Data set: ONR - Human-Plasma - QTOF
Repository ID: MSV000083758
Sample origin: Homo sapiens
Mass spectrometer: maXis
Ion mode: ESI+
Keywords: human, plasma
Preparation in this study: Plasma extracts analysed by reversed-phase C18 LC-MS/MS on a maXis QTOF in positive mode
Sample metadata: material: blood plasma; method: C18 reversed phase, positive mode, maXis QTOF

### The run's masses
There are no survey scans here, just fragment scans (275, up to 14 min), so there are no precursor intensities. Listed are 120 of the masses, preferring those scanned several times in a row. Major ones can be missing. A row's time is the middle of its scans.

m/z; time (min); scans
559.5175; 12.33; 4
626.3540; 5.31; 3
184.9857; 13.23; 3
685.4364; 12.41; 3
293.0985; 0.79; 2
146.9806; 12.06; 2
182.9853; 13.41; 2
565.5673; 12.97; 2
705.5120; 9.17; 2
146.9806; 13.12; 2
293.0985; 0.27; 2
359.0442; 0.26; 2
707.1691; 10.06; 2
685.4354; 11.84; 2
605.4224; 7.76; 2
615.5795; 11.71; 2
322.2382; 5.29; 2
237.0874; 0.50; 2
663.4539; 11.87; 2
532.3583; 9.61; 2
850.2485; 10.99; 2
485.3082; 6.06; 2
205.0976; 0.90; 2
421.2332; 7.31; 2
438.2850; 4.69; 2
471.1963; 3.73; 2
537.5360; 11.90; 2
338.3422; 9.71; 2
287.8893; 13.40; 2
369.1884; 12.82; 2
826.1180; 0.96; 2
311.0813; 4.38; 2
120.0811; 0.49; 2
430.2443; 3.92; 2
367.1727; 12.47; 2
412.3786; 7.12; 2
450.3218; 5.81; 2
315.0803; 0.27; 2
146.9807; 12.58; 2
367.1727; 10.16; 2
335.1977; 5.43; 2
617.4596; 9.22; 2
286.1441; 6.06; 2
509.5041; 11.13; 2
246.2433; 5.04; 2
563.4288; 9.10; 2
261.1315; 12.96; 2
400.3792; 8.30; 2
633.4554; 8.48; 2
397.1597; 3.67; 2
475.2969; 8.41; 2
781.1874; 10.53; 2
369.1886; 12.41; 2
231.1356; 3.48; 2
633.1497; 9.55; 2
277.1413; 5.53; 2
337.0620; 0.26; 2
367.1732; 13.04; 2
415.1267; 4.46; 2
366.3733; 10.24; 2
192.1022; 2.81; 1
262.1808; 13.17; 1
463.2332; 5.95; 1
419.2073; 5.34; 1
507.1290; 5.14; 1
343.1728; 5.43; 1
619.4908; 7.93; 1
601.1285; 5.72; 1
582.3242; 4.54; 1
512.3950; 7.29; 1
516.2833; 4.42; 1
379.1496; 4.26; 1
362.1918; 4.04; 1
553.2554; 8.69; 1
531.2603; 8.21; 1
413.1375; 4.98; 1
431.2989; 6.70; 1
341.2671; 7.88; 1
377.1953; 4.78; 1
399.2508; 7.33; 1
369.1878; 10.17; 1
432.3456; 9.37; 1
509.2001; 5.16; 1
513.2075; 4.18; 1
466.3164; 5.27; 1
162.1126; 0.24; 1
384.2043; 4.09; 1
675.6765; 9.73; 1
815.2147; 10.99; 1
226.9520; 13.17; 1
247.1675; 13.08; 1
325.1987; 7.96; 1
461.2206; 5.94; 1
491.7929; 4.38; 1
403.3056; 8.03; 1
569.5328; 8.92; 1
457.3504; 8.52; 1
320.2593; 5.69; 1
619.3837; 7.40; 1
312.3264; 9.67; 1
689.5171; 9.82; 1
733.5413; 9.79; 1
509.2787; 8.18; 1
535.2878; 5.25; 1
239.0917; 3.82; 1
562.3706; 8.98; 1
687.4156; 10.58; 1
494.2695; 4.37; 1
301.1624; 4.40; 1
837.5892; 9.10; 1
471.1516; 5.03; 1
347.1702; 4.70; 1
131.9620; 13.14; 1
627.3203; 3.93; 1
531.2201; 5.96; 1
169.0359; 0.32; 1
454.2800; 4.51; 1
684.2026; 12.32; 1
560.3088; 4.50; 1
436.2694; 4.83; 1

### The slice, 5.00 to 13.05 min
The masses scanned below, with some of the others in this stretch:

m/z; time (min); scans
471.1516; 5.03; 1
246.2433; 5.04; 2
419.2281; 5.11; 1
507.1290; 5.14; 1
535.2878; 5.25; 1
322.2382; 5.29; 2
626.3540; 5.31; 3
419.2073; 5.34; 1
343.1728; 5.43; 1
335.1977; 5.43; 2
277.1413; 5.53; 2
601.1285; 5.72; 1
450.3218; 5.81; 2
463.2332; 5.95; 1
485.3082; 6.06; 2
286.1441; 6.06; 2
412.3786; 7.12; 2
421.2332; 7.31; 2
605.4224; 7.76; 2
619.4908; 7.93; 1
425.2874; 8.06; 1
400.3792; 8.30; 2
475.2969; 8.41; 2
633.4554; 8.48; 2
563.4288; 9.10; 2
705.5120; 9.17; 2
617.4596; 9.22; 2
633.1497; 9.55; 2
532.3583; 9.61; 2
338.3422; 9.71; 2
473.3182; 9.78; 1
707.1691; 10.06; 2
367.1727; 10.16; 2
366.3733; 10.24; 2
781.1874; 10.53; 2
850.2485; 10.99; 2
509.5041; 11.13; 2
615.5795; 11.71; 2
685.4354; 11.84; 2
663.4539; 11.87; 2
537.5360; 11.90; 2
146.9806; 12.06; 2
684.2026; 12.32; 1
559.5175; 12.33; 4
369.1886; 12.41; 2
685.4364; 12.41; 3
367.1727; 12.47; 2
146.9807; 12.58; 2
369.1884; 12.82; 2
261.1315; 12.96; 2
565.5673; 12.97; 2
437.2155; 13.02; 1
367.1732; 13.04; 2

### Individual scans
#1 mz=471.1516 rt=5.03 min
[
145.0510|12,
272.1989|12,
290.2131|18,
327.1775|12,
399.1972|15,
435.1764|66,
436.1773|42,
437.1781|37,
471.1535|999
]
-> Mass differences fit HCl to 435.1764. By mass alone: 145.0510 C7H5N4+.

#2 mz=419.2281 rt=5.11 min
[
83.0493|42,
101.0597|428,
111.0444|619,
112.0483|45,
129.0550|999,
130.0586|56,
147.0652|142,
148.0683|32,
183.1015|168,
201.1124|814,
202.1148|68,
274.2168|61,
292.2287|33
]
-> [M+H]+ of C20H34O9. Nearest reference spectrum (AA-BD)2 linear, O=C(O)CCCCC(=O)OCCCCOC(=O)CCCCC(=O)OCCCCO; the fit is partial, so an isomer is as likely.
Assigned peaks:
m/z 83.0493 C5H7O+
m/z 101.0597 C5H9O2+
m/z 111.0444 C6H7O2+
m/z 129.0550 C6H9O3+
m/z 147.0652 C6H11O4+
m/z 183.1015 C10H15O3+
m/z 201.1124 C10H17O4+

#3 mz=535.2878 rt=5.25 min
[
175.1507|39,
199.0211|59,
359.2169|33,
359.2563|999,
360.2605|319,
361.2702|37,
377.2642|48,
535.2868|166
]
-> Mass differences fit C6H8O6 to 359.2563.

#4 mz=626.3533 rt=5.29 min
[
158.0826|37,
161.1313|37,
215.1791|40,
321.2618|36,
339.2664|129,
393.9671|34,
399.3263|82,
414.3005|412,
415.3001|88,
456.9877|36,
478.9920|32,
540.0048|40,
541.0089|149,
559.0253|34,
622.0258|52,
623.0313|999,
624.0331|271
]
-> Likely formula C32H51NO11 ([M+H]+, ion C32H52NO11+). Much of the strong signal is not assigned to this ion.

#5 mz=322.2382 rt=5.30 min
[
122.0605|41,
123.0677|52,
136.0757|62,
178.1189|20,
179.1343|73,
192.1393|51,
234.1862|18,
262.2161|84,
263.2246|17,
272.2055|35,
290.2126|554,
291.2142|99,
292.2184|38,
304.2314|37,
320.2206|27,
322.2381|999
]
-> Tentatively methyl 12-(5-hydroxy-6-methyl-2-pyridinyl)dodecanoate, COC(=O)CCCCCCCCCCCc1ccc(O)c(C)n1 or a related isomer (C19H31NO3, [M+H]+).
Assigned peaks:
m/z 122.0605 C7H8NO+
m/z 136.0757 C8H10NO+
m/z 192.1393 C12H18NO+
m/z 290.2126 C18H28NO2+ loss of CH4O
m/z 322.2381 C19H32NO3+ (precursor)
Candidates for C19H31NO3 [M+H]+, with the chance of each:
methyl 12-(5-hydroxy-6-methyl-2-pyridinyl)dodecanoate, COC(=O)CCCCCCCCCCCc1ccc(O)c(C)n1 0.27
other 0.73

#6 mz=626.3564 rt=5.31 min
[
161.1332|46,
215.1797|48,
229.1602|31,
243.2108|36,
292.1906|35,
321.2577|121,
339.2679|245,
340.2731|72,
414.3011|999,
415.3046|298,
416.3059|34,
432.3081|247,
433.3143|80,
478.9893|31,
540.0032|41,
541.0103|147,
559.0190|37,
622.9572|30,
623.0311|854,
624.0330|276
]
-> Likely formula C32H51NO11 ([M+H]+, ion C32H52NO11+). Class: Steroids and steroid derivatives.
Assigned peaks:
m/z 161.1332 C12H17+
m/z 215.1797 C16H23+
m/z 321.2577 C24H33+
m/z 339.2679 C24H35O+
m/z 414.3011 C26H40NO3+
Candidates for C32H51NO11 [M+H]+, with the chance of each:
Glycochenodeoxycholic acid 3-glucuronide, CC(CCC(=O)NCC(=O)O)C1CCC2C3C(O)CC4CC(OC5OC(C(=O)O)C(O)C(O)C5O)CCC4(C)C3CCC12C 0.26
CC(CCC(=O)NCC(=O)O)C1CCC2C3CCC4CC(OC5OC(C(=O)O)C(O)C(O)C5O)CCC4(C)C3CC(O)C12C (in silico) 0.11
other 0.63

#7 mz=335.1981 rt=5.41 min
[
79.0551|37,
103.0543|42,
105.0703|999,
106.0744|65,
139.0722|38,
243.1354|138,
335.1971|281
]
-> Likely formula C19H22N6 ([M+H]+, ion C19H23N6+).
Assigned peaks:
m/z 103.0543 C8H7+
m/z 105.0703 C8H9+
m/z 243.1354 C12H15N6+ loss of C7H8
m/z 335.1971 C19H23N6+ (precursor)
Candidates for C19H22N6 [M+H]+, with the chance of each:
2-N,4-N-bis(2-phenylethyl)-1,3,5-triazine-2,4,6-triamine, Nc1nc(NCCc2ccccc2)nc(NCCc2ccccc2)n1 0.05
Cc1ccccc1CNc1nc(N)nc(NCc2ccccc2C)n1 (in silico) 0.05
Cc1ccc(CNc2nc(N)nc(NCc3ccc(C)cc3)n2)cc1 (in silico) 0.03
other 0.87

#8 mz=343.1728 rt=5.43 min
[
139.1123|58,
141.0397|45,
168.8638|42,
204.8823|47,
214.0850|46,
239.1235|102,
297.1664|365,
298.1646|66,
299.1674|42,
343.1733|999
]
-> Mass differences fit CH2O2 to 297.1664. By mass alone: 139.1123 C9H15O+.

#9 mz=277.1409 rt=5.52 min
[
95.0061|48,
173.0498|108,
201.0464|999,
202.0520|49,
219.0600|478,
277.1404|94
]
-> The ion is C14H22NaO4+. Another ion of the same compound would help confirm this. Much of the strong signal is not assigned to this ion.

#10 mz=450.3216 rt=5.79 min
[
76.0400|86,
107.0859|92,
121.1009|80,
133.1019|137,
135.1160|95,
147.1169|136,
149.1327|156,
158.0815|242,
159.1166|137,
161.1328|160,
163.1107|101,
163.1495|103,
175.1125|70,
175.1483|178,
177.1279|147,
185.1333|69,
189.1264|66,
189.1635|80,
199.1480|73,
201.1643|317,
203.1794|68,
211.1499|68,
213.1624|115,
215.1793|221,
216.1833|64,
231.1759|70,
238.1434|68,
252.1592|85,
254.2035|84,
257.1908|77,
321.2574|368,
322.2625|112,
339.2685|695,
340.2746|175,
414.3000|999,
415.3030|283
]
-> [M+H]+ of Glycoursodeoxycholic acid (C26H43NO5); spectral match. CC(CCC(=O)NCC(=O)O)C1CCC2C3C(O)CC4CC(O)CCC4(C)C3CCC12C The spectrum does not separate it from glycodeoxycholic acid (CC(CCC(=O)NCC(=O)O)C1CCC2C3CCC4CC(O)CCC4(C)C3CC(O)C12C). Class: Lipids and lipid-like molecules > Steroids and steroid derivatives.
Assigned peaks:
m/z 76.0400 C2H6NO2+
m/z 107.0859 C8H11+
m/z 121.1009 C9H13+
m/z 133.1019 C10H13+
m/z 147.1169 C11H15+
m/z 149.1327 C11H17+
m/z 158.0815 C7H12NO3+
m/z 159.1166 C12H15+
m/z 161.1328 C12H17+
m/z 163.1495 C12H19+
m/z 175.1125 C12H15O+
m/z 175.1483 C13H19+
m/z 177.1279 C12H17O+
m/z 185.1333 C14H17+
m/z 189.1635 C14H21+
m/z 199.1480 C15H19+
m/z 201.1643 C15H21+
m/z 203.1794 C15H23+
m/z 215.1793 C16H23+
m/z 238.1434 C13H20NO3+
m/z 252.1592 C14H22NO3+
m/z 257.1908 C18H25O+
m/z 321.2574 C24H33+
m/z 339.2685 C24H35O+
m/z 414.3000 C26H40NO3+ loss of 2 H2O

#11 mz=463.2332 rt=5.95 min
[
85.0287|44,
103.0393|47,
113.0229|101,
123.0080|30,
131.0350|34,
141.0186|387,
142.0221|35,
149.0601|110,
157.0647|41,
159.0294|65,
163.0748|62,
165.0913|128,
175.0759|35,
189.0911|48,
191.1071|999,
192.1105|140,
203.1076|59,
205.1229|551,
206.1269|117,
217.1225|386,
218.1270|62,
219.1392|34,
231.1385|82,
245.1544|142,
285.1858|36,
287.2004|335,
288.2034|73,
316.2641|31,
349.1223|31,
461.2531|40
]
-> The ion is C25H35O8+.
Assigned peaks:
m/z 85.0287 C4H5O2+
m/z 103.0393 C4H7O3+
m/z 113.0229 C5H5O3+
m/z 141.0186 C6H5O4+
m/z 149.0601 C9H9O2+
m/z 157.0647 C11H9O+
m/z 159.0294 C6H7O5+
m/z 163.0748 C10H11O2+
m/z 165.0913 C10H13O2+
m/z 189.0911 C12H13O2+
m/z 191.1071 C12H15O2+
m/z 203.1076 C13H15O2+
m/z 205.1229 C13H17O2+
m/z 217.1225 C14H17O2+
m/z 231.1385 C15H19O2+
m/z 245.1544 C16H21O2+
m/z 287.2004 C19H27O2+

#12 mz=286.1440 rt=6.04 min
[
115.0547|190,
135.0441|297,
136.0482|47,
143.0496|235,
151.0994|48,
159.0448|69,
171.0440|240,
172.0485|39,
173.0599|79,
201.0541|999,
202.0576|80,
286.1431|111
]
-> C17H19NO3, seen as [M+H]+. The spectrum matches Piperine, O=C(C=CC=Cc1ccc2c(c1)OCO2)N1CCCCC1 (MSI level 2). Class: Alkaloids and derivatives.
Assigned peaks:
m/z 115.0547 C9H7+
m/z 135.0441 C8H7O2+
m/z 143.0496 C10H7O+
m/z 159.0448 C10H7O2+
m/z 171.0440 C11H7O2+
m/z 173.0599 C11H9O2+ from *C=CC=Cc1ccc2c(c1)OCO2
m/z 201.0541 C12H9O3+ from *C(=O)C=CC=Cc1ccc2c(c1)OCO2
m/z 286.1431 C17H20NO3+ (precursor)

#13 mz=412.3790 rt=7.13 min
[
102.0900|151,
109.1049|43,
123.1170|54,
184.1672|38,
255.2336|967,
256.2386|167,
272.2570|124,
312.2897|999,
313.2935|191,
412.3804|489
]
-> Likely formula C25H49NO3 ([M+H]+, ion C25H50NO3+).

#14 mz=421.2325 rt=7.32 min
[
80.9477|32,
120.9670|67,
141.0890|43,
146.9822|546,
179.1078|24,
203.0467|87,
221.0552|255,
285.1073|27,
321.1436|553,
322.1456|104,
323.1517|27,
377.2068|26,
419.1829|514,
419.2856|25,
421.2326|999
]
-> Likely formula C18H39O7P ([M+Na]+, ion C18H39NaO7P+). Class: Organic phosphoric acids and derivatives.
Assigned peaks:
m/z 141.0890 C6H14NaO2+
m/z 146.9822 C2H5NaO4P+
m/z 179.1078 C11H15O2+
m/z 221.0552 C6H15NaO5P+
m/z 321.1436 C12H27NaO6P+
m/z 377.2068 C16H35NaO6P+ loss of C2H4O
m/z 421.2326 C18H39NaO7P+ (precursor)
Candidates for C18H39O7P [M+Na]+, with the chance of each:
Tri(butoxyethyl)phosphate, CCCCOCCOP(=O)(OCCOCCCC)OCCOCCCC 0.16
other 0.84

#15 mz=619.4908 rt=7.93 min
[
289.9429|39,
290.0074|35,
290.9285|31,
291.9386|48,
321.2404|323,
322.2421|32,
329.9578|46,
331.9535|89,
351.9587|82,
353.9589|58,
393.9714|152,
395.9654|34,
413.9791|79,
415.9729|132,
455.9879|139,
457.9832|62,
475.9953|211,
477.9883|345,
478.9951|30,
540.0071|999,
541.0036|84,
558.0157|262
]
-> Tentative composition C36H68NaO6+. This scan alone may not settle the call. Much of the strong signal is not assigned to this ion.

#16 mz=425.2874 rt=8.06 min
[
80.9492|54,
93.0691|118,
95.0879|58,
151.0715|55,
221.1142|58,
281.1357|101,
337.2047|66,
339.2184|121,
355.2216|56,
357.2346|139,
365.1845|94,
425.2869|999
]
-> Tentative composition C22H42NaO6+. This scan alone may not settle the call.

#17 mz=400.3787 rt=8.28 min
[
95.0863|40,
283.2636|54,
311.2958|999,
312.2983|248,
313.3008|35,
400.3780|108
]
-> Tentative composition C24H50NO3+.
Assigned peaks:
m/z 95.0863 C7H11+
m/z 283.2636 C18H35O2+
m/z 311.2958 C20H39O2+ loss of C4H11NO
m/z 400.3780 C24H50NO3+ (precursor)
Candidates for C24H50NO3 [M]+, with the chance of each:
2-hydroxyethyl-dimethyl-(2-octadecanoyloxyethyl)azanium, CCCCCCCCCCCCCCCCCC(=O)OCC[N+](C)(C)CCO 0.45
other 0.55

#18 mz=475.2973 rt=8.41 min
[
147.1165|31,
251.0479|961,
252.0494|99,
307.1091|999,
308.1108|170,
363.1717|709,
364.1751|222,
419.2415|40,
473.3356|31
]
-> Likely formula C28H43O4P ([M+H]+, ion C28H44O4P+). Class: Organic phosphoric acids and derivatives.
Assigned peaks:
m/z 251.0479 C12H12O4P+
m/z 307.1091 C16H20O4P+
m/z 363.1717 C20H28O4P+

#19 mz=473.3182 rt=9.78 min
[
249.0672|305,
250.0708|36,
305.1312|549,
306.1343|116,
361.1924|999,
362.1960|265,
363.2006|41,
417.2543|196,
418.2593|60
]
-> Likely formula C29H45O3P ([M+H]+, ion C29H46O3P+). Class: Benzene and substituted derivatives.
Assigned peaks:
m/z 249.0672 C13H14O3P+
m/z 305.1312 C17H22O3P+
m/z 361.1924 C21H30O3P+
Candidates for C29H45O3P [M+H]+, with the chance of each:
CC(C)(C)c1ccc(OP(C)(=O)Oc2ccc(C(C)(C)C)cc2C(C)(C)C)c(C(C)(C)C)c1 0.25
bis(2,4-ditert-butylphenyl) methyl phosphite, COP(Oc1ccc(C(C)(C)C)cc1C(C)(C)C)Oc1ccc(C(C)(C)C)cc1C(C)(C)C 0.14
Cc1cc(C(C)(C)C)c(OP(O)Oc2ccc(C(C)(C)C)cc2C(C)(C)C)c(C(C)(C)C)c1 0.11
other 0.50

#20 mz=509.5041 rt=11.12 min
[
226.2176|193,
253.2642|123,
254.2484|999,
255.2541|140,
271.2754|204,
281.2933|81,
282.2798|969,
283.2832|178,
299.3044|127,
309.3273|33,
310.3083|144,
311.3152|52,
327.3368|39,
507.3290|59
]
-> Likely formula C32H64N2O2 ([M+H]+, ion C32H65N2O2+). Class: Fatty Acyls.
Assigned peaks:
m/z 226.2176 C14H28NO+
m/z 253.2642 C16H33N2+
m/z 254.2484 C16H32NO+
m/z 271.2754 C16H35N2O+
m/z 282.2798 C18H36NO+
Candidates for C32H64N2O2 [M+H]+, with the chance of each:
N-[2-(tetradecanoylamino)ethyl]hexadecanamide, CCCCCCCCCCCCCCCC(=O)NCCNC(=O)CCCCCCCCCCCCC 0.50
other 0.50

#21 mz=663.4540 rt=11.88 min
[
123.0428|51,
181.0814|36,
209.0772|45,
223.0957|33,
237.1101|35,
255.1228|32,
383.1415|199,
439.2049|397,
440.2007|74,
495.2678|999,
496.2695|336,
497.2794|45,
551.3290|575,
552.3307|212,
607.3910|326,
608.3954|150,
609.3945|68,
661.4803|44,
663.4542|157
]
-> Neutral formula C42H63O4P ([M+H]+); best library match Tris(2,4-di-tert-butylphenyl)phosphate, SMILES CC(C)(C)c1ccc(OP(=O)(Oc2ccc(C(C)(C)C)cc2C(C)(C)C)Oc2ccc(C(C)(C)C)cc2C(C)(C)C)c(C(C)(C)C)c1. Class: Organic acids and derivatives / Organic phosphoric acids and derivatives.
Assigned peaks:
m/z 383.1415 C22H24O4P+
m/z 439.2049 C26H32O4P+
m/z 495.2678 C30H40O4P+
m/z 551.3290 C34H48O4P+
m/z 607.3910 C38H56O4P+ loss of C4H8
m/z 663.4542 C42H64O4P+ (precursor)

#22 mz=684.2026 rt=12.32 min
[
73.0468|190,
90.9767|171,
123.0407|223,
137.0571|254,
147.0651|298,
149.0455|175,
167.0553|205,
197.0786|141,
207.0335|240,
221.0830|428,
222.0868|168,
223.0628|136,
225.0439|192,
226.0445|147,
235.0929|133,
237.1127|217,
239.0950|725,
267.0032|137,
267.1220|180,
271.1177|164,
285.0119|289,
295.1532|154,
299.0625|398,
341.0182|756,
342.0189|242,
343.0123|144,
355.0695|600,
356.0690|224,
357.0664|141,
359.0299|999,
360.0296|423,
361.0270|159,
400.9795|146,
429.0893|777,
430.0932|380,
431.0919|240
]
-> Reads as siloxane background ion.

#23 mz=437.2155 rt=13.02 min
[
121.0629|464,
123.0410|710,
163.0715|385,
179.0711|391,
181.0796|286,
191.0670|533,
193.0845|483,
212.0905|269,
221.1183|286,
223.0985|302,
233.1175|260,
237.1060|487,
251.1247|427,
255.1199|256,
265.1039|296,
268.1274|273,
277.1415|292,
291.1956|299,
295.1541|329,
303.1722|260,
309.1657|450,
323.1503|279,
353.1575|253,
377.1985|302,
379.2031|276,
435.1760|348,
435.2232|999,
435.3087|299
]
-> Tentative composition C21H34NaO8+.

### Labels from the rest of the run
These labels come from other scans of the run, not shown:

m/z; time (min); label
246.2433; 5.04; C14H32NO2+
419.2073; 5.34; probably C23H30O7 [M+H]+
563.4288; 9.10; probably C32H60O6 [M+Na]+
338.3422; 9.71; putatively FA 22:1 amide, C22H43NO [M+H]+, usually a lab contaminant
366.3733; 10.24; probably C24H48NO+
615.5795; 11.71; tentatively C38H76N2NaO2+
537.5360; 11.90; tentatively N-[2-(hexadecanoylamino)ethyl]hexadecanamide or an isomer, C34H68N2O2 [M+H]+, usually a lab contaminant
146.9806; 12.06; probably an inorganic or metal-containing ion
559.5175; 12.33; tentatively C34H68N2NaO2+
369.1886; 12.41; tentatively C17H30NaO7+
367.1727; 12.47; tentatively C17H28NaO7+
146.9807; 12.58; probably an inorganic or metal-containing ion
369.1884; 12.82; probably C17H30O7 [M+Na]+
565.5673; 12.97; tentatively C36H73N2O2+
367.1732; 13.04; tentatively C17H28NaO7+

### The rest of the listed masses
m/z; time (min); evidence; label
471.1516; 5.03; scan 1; unknown
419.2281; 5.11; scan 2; tentatively (AA-BD)2 linear or an isomer, C20H34O9 [M+H]+, usually a lab contaminant
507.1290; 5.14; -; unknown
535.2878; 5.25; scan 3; unknown
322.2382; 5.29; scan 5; tentatively methyl 12-(5-hydroxy-6-methyl-2-pyridinyl)dodecanoate or an isomer, C19H31NO3 [M+H]+
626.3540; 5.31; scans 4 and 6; probably C32H51NO11 [M+H]+ (the spectrum may be mixed)
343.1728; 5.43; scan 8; unknown
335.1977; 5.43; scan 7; probably C19H22N6 [M+H]+
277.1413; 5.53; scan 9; probably C14H22NaO4+ (the spectrum may be mixed)
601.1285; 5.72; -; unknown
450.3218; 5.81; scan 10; putatively Glycoursodeoxycholic acid or an isomer, C26H43NO5 [M+H]+
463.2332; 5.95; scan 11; C25H35O8+
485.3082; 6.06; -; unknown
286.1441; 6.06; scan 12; putatively Piperine, C17H19NO3 [M+H]+
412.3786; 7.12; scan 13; probably C25H49NO3 [M+H]+
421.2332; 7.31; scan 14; probably C18H39O7P [M+Na]+
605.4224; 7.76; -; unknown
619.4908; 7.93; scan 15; tentatively C36H68NaO6+ (the spectrum may be mixed)
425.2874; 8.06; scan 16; tentatively C22H42NaO6+
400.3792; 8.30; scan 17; tentatively C24H50NO3+
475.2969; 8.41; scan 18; probably C28H43O4P [M+H]+
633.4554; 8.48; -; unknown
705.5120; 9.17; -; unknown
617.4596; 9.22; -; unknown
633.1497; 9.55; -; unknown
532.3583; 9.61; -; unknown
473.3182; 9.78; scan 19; probably C29H45O3P [M+H]+
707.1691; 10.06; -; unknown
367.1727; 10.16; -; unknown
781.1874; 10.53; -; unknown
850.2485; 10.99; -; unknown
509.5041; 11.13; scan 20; probably C32H64N2O2 [M+H]+
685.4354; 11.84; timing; probably [M+Na]+ of the molecule that gives 663.4539 (putatively Tris(2,4-di-tert-butylphenyl)phosphate), usually a lab contaminant
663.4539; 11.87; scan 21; putatively Tris(2,4-di-tert-butylphenyl)phosphate, C42H63O4P [M+H]+, usually a lab contaminant
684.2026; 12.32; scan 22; probably a siloxane background ion
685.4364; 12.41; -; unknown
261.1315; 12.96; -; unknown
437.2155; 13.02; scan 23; tentatively C21H34NaO8+

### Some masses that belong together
- At 11.87 min, 2 masses probably come from one molecule, putatively Tris(2,4-di-tert-butylphenyl)phosphate (C42H63O4P), usually a lab contaminant: 663.4539 [M+H]+ and 685.4354 [M+Na]+.